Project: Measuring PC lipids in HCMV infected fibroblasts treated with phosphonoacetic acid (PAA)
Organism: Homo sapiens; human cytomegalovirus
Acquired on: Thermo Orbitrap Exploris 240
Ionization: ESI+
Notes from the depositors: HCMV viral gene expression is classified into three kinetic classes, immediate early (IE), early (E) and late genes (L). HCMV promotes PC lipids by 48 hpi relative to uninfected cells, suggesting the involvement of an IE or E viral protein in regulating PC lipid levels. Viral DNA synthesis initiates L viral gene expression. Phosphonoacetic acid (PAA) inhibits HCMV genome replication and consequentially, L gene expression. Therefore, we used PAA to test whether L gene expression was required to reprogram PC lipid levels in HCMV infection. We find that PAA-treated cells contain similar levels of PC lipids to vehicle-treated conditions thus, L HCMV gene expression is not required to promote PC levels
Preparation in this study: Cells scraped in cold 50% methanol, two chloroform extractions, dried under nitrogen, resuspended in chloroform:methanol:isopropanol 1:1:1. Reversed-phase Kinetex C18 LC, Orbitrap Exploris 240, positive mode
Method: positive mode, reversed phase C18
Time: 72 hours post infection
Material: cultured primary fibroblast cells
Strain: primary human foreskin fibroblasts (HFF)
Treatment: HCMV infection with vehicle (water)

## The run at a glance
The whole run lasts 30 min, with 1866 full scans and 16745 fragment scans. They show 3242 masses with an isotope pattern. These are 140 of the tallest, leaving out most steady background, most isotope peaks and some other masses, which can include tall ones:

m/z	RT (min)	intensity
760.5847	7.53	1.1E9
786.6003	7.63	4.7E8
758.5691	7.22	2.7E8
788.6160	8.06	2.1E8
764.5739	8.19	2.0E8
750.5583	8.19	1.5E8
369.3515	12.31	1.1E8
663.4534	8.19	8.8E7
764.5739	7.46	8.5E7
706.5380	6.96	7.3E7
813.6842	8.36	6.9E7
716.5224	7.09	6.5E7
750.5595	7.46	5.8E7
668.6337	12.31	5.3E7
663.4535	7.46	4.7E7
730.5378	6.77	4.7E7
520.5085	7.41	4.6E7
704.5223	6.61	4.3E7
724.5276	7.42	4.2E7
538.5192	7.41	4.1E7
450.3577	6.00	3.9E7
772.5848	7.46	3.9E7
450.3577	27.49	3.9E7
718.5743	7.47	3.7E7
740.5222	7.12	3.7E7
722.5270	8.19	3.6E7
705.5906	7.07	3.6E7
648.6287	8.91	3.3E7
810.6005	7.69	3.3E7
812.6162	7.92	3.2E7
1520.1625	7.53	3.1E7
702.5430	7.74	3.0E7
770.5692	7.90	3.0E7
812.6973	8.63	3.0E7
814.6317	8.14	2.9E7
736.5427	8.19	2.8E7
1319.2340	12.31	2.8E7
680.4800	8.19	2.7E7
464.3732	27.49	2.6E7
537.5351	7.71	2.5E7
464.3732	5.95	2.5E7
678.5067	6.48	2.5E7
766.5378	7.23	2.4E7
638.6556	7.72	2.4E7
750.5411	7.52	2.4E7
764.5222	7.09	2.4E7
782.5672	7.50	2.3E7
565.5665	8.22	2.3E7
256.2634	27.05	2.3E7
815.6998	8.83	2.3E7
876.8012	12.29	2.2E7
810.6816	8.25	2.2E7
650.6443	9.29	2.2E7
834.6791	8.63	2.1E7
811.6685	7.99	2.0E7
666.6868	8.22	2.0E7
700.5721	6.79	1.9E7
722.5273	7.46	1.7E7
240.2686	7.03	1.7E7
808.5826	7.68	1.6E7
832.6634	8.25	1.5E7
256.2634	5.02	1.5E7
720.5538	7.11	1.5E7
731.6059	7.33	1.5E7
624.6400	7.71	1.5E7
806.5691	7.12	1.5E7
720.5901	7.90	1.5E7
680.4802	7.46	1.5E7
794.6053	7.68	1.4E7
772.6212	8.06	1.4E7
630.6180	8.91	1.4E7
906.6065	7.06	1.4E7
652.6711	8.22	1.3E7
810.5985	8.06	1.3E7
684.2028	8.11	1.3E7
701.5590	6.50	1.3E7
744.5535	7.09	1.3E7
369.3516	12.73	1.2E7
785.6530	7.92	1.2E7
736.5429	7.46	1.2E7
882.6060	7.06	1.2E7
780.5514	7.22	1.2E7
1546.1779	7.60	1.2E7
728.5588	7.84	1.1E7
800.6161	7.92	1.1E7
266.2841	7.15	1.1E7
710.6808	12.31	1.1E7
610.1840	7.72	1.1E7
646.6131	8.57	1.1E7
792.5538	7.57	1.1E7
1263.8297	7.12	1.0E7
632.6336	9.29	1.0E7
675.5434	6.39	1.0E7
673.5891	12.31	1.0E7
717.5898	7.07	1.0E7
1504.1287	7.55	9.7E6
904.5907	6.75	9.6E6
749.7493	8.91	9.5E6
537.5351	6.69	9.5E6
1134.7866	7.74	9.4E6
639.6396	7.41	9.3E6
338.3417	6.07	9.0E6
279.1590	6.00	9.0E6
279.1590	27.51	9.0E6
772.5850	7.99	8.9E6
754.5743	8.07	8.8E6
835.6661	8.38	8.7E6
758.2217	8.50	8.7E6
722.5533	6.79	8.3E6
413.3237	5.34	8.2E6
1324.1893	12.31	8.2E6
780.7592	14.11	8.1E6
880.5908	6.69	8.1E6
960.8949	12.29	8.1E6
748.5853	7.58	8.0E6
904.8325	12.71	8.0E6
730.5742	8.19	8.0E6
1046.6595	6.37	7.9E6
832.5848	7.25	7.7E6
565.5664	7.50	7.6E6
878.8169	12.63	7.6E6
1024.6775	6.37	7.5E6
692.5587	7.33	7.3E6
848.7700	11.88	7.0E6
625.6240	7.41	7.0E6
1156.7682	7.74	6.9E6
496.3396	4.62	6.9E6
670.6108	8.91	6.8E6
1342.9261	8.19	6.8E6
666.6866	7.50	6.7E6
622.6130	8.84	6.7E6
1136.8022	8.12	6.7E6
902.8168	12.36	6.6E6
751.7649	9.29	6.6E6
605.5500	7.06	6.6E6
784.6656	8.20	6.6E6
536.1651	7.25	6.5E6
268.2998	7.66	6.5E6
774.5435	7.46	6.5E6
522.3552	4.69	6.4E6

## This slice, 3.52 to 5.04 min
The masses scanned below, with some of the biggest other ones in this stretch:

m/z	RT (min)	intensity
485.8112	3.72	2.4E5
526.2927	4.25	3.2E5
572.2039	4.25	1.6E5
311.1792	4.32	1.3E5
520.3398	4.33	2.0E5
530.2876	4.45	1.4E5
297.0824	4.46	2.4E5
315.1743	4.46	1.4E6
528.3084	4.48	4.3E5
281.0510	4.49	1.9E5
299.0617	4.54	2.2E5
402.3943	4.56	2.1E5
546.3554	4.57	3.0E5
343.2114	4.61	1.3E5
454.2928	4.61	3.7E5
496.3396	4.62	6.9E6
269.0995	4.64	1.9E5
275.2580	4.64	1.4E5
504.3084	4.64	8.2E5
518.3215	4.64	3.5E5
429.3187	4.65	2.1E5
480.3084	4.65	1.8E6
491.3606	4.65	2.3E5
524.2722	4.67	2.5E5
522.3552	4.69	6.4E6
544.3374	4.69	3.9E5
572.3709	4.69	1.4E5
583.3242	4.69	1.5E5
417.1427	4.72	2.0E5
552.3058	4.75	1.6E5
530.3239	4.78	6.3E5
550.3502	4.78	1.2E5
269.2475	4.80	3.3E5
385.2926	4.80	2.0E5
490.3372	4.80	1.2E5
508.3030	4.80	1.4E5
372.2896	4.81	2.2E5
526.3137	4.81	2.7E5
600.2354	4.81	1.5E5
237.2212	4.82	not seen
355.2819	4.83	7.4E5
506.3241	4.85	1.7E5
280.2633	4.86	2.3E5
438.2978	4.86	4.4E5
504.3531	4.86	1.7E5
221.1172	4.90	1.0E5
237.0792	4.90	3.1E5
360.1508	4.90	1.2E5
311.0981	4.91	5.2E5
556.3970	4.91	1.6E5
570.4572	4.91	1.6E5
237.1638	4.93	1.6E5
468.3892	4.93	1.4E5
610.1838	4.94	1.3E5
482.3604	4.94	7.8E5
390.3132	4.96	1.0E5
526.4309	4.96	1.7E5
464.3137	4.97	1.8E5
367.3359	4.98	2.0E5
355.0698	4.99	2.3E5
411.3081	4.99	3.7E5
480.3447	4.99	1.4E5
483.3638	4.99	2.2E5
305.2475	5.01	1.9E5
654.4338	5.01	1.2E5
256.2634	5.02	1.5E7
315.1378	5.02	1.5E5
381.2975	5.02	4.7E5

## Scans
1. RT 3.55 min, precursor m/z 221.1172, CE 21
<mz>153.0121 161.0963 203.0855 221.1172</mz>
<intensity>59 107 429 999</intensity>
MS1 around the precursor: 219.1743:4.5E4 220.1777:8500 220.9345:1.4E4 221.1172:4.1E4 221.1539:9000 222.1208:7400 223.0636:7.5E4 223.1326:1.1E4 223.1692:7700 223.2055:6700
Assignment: Ion formula C13H17O3+; adduct and structure open. A better scan would help confirm this.

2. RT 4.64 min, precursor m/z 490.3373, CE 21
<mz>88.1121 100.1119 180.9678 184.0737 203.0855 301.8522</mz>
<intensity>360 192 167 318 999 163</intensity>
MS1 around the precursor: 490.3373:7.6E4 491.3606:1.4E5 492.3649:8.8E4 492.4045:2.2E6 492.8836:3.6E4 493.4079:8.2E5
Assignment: Formula: undetermined. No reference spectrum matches.

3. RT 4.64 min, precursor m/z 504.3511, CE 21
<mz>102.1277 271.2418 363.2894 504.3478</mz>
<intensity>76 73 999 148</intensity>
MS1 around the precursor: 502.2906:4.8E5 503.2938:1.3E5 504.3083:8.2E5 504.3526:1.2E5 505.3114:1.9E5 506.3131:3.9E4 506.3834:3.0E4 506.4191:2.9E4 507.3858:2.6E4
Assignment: Candidate ion formulas, none certain: C24H51NNaO8+, score 0.13; C30H50NO3S+, score 0.10. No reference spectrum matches. The spectrum may be mixed.

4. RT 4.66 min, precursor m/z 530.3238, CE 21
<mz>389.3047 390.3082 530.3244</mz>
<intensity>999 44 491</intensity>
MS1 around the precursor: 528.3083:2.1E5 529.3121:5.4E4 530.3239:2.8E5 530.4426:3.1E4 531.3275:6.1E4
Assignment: lysophosphatidylethanolamine; LPE 22:4; C27H48NO7P; [M+H]+.
Assigned peaks: 389.3047 C25H41O3+; 530.3244 precursor

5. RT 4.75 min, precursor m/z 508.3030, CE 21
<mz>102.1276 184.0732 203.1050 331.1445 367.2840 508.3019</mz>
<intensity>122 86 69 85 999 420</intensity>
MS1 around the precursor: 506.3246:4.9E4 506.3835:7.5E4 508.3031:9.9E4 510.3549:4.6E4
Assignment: Ion formula C24H47NO8P+; adduct and structure open.
Assigned peaks: 102.1276 C6H16N+; 184.0732 C5H15NO4P+; 367.2840 C22H39O4+; 508.3019 precursor

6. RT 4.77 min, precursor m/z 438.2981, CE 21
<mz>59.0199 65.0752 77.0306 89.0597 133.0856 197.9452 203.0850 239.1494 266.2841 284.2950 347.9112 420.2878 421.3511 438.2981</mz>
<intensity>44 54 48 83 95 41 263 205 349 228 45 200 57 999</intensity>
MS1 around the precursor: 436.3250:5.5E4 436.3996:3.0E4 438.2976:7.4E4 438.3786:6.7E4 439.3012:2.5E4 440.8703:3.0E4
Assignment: [M+H]+ of LPE O-16:1, C21H44NO6P.
Assigned peaks: 266.2841 C18H36N+; 284.2950 C18H38NO+; 420.2878 C21H43NO5P+ (loss of H2O); 438.2981 precursor

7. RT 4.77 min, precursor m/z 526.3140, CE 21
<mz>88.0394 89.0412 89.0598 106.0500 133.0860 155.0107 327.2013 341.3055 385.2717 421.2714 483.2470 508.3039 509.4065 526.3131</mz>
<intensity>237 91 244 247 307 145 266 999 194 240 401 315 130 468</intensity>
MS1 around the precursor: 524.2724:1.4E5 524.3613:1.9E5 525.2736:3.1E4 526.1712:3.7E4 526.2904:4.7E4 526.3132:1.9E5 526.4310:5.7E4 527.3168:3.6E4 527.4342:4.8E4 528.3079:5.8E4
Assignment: A weak lead: LPS 18:0, C24H48NO9P, [M+H]+.
Assigned peaks: 88.0394 C3H6NO2+; 89.0598 C4H9O2+; 106.0500 C3H8NO3+; 133.0860 C6H13O3+; 155.0107 C3H8O5P+; 341.3055 C21H41O3+; 385.2717 C18H42O6P+; 421.2714 C21H42O6P+; 508.3039 C24H47NO8P+ (loss of H2O); 526.3131 precursor

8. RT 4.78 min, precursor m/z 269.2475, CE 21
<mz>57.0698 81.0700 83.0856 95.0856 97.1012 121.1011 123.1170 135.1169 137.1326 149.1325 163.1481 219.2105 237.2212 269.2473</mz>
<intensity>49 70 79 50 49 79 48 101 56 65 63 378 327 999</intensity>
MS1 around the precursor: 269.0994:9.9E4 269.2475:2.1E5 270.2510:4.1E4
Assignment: Ion formula C17H33O2+; adduct and structure open.
Assigned peaks: 57.0698 C4H9+; 81.0700 C6H9+; 83.0856 C6H11+; 95.0856 C7H11+; 97.1012 C7H13+; 121.1011 C9H13+; 123.1170 C9H15+; 135.1169 C10H15+; 137.1326 C10H17+; 219.2105 C16H27+; 237.2212 C16H29O+ (loss of CH4O); 269.2473 precursor

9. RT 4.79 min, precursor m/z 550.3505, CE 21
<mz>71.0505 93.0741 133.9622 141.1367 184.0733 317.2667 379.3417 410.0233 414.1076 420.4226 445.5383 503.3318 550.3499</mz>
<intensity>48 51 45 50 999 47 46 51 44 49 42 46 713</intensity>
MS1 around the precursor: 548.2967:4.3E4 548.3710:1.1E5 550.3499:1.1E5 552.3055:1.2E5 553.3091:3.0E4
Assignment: A weak lead: PC 19:1, C27H52NO8P, [M+H]+.
Assigned peaks: 184.0733 C5H15NO4P+; 550.3499 precursor

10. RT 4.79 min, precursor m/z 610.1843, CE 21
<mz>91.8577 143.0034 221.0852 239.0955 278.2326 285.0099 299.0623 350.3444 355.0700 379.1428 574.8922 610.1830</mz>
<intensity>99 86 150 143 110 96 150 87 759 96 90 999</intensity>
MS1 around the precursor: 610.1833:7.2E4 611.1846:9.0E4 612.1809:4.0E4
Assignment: Reads as siloxane background ion. A better scan would help confirm this.

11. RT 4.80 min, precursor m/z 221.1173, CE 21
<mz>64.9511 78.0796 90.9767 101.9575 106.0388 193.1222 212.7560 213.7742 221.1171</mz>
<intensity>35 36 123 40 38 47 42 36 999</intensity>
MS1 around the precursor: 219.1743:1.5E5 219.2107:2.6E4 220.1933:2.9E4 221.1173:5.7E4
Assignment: Tentative composition C13H17O3+. A better scan would help confirm this.

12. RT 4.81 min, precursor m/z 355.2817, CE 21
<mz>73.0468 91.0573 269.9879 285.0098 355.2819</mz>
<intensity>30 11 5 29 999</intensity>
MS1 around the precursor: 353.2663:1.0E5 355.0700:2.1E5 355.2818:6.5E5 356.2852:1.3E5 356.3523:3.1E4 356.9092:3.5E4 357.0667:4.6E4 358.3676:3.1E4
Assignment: Reads as siloxane background ion.

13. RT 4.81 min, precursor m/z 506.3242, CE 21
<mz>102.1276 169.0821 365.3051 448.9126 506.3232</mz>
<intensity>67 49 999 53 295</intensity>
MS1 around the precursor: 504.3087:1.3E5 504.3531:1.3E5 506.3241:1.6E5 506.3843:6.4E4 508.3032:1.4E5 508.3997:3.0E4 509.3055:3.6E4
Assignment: Tentative composition C25H49NO7P+.
Assigned peaks: 102.1276 C6H16N+; 365.3051 C23H41O3+; 506.3232 precursor

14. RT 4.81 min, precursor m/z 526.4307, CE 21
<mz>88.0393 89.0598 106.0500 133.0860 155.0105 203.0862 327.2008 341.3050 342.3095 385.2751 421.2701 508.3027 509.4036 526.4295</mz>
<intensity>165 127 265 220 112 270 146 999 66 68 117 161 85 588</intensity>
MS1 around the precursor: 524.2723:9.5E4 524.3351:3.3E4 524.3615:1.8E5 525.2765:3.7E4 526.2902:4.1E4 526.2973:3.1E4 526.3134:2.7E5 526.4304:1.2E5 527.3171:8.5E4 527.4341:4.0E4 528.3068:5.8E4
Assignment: Tentative composition C27H60NO8+. The spectrum may be mixed.

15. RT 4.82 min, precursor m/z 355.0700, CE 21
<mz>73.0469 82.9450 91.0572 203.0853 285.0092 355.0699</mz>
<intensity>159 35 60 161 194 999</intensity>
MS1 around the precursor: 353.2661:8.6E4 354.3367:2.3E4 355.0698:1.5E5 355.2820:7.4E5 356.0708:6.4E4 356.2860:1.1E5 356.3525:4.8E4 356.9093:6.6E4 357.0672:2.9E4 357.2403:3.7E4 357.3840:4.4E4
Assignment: Reads as siloxane background ion. The spectrum may be mixed.

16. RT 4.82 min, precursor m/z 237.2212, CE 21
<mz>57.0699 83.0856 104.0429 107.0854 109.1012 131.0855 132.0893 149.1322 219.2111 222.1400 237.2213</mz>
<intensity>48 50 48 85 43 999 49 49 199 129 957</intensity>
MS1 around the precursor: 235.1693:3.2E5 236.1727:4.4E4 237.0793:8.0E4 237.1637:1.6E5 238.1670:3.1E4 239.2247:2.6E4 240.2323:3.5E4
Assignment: Ion formula C16H29O+; adduct and structure open. May be an in-source fragment.

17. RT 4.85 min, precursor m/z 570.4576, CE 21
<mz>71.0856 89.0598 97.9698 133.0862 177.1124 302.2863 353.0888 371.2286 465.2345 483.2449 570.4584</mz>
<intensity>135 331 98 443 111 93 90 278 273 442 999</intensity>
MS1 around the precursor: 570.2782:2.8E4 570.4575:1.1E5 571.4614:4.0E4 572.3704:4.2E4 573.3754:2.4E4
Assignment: C29H64NO9+; most likely C29H60O9 as [M+NH4]+. No structure assigned.

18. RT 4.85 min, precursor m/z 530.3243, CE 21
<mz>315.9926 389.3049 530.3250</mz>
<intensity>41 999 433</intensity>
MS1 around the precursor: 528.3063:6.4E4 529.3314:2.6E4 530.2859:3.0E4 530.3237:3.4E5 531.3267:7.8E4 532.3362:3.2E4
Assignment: LPE 22:4, C27H48NO7P, [M+H]+; lysophosphatidylethanolamine by its class-specific fragments.
Assigned peaks: 389.3049 C25H41O3+; 530.3250 precursor

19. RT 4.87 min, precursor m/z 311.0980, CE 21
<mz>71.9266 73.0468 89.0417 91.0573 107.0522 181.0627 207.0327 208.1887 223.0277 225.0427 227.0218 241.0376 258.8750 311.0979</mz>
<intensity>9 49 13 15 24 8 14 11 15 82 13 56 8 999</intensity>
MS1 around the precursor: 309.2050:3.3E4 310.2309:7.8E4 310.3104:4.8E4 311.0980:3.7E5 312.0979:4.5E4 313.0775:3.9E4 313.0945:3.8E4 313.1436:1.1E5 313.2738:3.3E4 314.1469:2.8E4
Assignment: Reads as siloxane background ion.

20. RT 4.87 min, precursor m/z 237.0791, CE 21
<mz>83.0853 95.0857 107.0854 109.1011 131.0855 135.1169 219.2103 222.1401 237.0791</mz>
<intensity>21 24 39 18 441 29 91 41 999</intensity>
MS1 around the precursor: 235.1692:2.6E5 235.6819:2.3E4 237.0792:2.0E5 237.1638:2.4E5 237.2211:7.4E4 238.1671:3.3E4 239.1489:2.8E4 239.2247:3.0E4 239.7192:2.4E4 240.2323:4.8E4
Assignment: Formula: undetermined. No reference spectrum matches. The spectrum may be mixed.

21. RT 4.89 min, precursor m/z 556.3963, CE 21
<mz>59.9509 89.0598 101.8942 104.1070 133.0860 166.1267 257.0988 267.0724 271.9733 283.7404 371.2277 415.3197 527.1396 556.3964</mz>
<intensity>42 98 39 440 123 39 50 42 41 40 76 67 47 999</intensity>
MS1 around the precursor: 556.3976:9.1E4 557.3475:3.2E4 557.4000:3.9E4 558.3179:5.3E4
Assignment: Formula: undetermined. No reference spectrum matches.

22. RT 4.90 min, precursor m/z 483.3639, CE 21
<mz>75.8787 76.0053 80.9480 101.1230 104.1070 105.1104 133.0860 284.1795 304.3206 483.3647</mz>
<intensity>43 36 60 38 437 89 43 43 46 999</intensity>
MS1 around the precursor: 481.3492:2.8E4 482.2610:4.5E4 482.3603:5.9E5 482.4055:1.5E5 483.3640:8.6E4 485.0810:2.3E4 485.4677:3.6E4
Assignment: A weak lead: LPC O-16:0, C24H52NO6P, [M+H]+. What was isolated is the M+1 isotope of that ion.

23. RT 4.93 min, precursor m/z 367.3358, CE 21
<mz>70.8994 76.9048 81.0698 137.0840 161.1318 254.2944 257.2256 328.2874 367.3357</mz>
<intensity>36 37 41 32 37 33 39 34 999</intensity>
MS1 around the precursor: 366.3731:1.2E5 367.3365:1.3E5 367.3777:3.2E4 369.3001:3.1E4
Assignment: [M+H-2H2O]+ of C27H46O2; best candidate, uncertain: 25-Hydroxycholesterol, CC(CCCC(C)(C)O)C1CCC2C3CC=C4CC(O)CCC4(C)C3CCC12C.

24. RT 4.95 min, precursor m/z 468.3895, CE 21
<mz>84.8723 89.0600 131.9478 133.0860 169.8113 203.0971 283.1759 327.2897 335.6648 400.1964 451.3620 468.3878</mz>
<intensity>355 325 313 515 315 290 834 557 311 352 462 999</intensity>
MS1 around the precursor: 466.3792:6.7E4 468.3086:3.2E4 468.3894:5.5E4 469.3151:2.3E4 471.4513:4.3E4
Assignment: [M+NH4]+ of C24H50O7; a weak lead is Hexaethylene glycol monododecyl ether, CCCCCCCCCCCCOCCOCCOCCOCCOCCOCCO or something close to it.

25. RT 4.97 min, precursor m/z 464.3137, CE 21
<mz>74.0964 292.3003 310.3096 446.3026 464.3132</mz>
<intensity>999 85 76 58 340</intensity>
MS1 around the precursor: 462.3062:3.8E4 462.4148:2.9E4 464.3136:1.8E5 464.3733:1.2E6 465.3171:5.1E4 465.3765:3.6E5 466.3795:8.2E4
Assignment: Candidate ion formulas, none certain: C23H47NO6P+, score 0.91; C28H43NNaO3+, score 0.08. Top candidate: [M+H]+ of C23H46NO6P. If C23H47NO6P+: assigned ions: 446.3026 C23H45NO5P+, 310.3096 C20H40NO+, 292.3003 C20H38N+, 74.0964 C4H12N+. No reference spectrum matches. The spectrum may be mixed.

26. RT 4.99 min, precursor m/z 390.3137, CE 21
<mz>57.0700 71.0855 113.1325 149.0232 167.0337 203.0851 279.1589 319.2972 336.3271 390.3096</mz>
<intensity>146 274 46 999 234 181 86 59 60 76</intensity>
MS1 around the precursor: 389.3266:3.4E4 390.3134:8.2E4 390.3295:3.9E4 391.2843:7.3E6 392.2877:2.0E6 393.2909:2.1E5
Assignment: Formula: undetermined. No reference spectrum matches.

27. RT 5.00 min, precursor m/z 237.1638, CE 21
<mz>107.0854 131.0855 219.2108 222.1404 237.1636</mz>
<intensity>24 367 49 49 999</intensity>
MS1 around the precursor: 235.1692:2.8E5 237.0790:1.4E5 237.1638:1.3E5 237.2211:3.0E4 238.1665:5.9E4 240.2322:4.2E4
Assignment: Ion formula C18H21+; adduct and structure open.
Assigned peaks: 107.0854 C8H11+; 131.0855 C10H11+; 222.1404 C17H18+•; 237.1636 precursor
Possible structures (probability): 1,1-bis(3,5-dimethylphenyl)ethanol, Cc1cc(C)cc(C(C)(O)c2cc(C)cc(C)c2)c1 as [M+H-H2O]+ 0.08; 4-[1-(3,4-dimethylphenyl)ethenyl]-1,2-dimethylbenzene, C=C(c1ccc(C)c(C)c1)c1ccc(C)c(C)c1 as [M+H]+ 0.05; 1-[1-(3,5-dimethylphenyl)ethenyl]-3,5-dimethylbenzene, C=C(c1cc(C)cc(C)c1)c1cc(C)cc(C)c1 as [M+H]+ 0.04; 1,1-bis(2,5-dimethylphenyl)ethanol, Cc1ccc(C)c(C(C)(O)c2cc(C)ccc2C)c1 as [M+H-H2O]+ 0.03; other 0.80

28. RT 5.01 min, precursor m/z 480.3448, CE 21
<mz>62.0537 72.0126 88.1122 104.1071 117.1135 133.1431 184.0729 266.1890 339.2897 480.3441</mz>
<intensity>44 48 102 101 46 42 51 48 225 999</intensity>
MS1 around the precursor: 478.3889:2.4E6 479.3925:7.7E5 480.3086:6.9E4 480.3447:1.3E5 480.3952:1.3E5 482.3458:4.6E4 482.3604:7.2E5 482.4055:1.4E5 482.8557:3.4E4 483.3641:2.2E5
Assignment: C24H51NO6P+; most likely C24H50NO6P as [M+H]+. No structure assigned. The spectrum may be mixed.
Assigned peaks: 88.1122 C5H14N+; 104.1071 C5H14NO+; 184.0729 C5H15NO4P+; 339.2897 C21H39O3+; 480.3441 precursor

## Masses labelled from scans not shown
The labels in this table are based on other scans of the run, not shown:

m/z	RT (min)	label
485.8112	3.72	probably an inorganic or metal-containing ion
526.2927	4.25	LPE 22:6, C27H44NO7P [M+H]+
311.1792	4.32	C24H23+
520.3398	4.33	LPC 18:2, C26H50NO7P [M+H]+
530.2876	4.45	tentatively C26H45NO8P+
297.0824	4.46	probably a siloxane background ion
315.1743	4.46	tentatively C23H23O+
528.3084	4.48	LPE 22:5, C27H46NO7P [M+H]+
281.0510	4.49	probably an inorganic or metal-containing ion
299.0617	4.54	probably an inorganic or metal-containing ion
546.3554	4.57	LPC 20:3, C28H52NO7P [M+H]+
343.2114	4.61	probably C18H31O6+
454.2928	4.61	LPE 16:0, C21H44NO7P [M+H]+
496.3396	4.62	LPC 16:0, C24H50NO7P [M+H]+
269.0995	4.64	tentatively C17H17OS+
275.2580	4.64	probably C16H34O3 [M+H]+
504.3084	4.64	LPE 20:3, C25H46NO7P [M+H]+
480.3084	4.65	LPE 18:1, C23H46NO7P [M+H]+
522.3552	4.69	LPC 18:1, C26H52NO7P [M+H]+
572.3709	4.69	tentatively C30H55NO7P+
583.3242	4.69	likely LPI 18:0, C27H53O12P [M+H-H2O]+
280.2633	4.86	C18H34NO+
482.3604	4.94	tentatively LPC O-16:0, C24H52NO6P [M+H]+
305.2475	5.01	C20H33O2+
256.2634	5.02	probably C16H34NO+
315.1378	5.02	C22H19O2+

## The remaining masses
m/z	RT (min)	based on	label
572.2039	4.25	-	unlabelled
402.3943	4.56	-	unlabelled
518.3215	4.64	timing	probably [M+Na]+ of the molecule that gives 496.3396 (LPC 16:0)
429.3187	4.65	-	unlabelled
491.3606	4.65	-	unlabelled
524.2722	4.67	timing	probably [M+2Na-H]+ of the molecule that gives 480.3084 (LPE 18:1)
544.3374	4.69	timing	probably [M+Na]+ of the molecule that gives 522.3552 (LPC 18:1)
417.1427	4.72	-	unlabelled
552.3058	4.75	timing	probably [M+Na]+ of the molecule that gives 530.3239 (LPE 22:4)
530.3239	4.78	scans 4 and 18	LPE 22:4, C27H48NO7P [M+H]+
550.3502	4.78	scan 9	tentatively PC 19:1, C27H52NO8P [M+H]+
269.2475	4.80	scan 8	C17H33O2+
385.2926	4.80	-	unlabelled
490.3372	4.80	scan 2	unlabelled
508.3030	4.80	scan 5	C24H47NO8P+
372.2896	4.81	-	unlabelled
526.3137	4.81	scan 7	tentatively LPS 18:0, C24H48NO9P [M+H]+
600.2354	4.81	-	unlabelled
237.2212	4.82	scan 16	probably C16H29O+ (not in the survey scan, so doubtful)
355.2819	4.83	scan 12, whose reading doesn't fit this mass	unlabelled
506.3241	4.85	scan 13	tentatively C25H49NO7P+
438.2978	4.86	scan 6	LPE O-16:1, C21H44NO6P [M+H]+
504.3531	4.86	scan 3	unlabelled
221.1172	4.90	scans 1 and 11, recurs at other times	probably C13H17O3+ (perhaps background, or a peak's tail)
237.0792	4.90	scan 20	unlabelled
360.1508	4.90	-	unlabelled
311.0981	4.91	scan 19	probably a siloxane background ion
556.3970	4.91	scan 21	unlabelled
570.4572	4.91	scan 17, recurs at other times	probably C29H60O9 [M+NH4]+ (perhaps background, or a peak's tail)
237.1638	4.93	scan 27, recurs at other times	C18H21+ (perhaps background, or a peak's tail)
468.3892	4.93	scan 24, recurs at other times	tentatively Hexaethylene glycol monododecyl ether or an isomer, C24H50O7 [M+NH4]+, usually a lab contaminant (perhaps background, or a peak's tail)
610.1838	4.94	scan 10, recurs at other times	probably a siloxane background ion (perhaps background, or a peak's tail)
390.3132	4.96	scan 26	unlabelled
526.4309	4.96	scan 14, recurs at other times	tentatively C27H60NO8+ (the spectrum may be mixed) (perhaps background, or a peak's tail)
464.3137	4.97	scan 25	unlabelled
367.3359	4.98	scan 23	tentatively 25-Hydroxycholesterol, C27H46O2 [M+H-2H2O]+
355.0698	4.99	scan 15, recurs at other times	probably a siloxane background ion (perhaps background, or a peak's tail)
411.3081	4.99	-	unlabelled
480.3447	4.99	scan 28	probably C24H50NO6P [M+H]+ (the spectrum may be mixed)
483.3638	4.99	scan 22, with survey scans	probably an isotope peak of 482.3604
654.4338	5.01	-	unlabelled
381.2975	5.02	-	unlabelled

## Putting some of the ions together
- At 4.62 min, 2 masses probably come from one molecule, LPC 16:0 (C24H50NO7P): 496.3396 [M+H]+ and 518.3215 [M+Na]+.
- At 4.65 min, 2 masses probably come from one molecule, LPE 18:1 (C23H46NO7P): 480.3084 [M+H]+ and 524.2722 [M+2Na-H]+.
- At 4.69 min, 2 masses probably come from one molecule, LPC 18:1 (C26H52NO7P): 522.3552 [M+H]+ and 544.3374 [M+Na]+.
- At 4.78 min, 2 masses probably come from one molecule, LPE 22:4 (C27H48NO7P): 530.3239 [M+H]+ and 552.3058 [M+Na]+.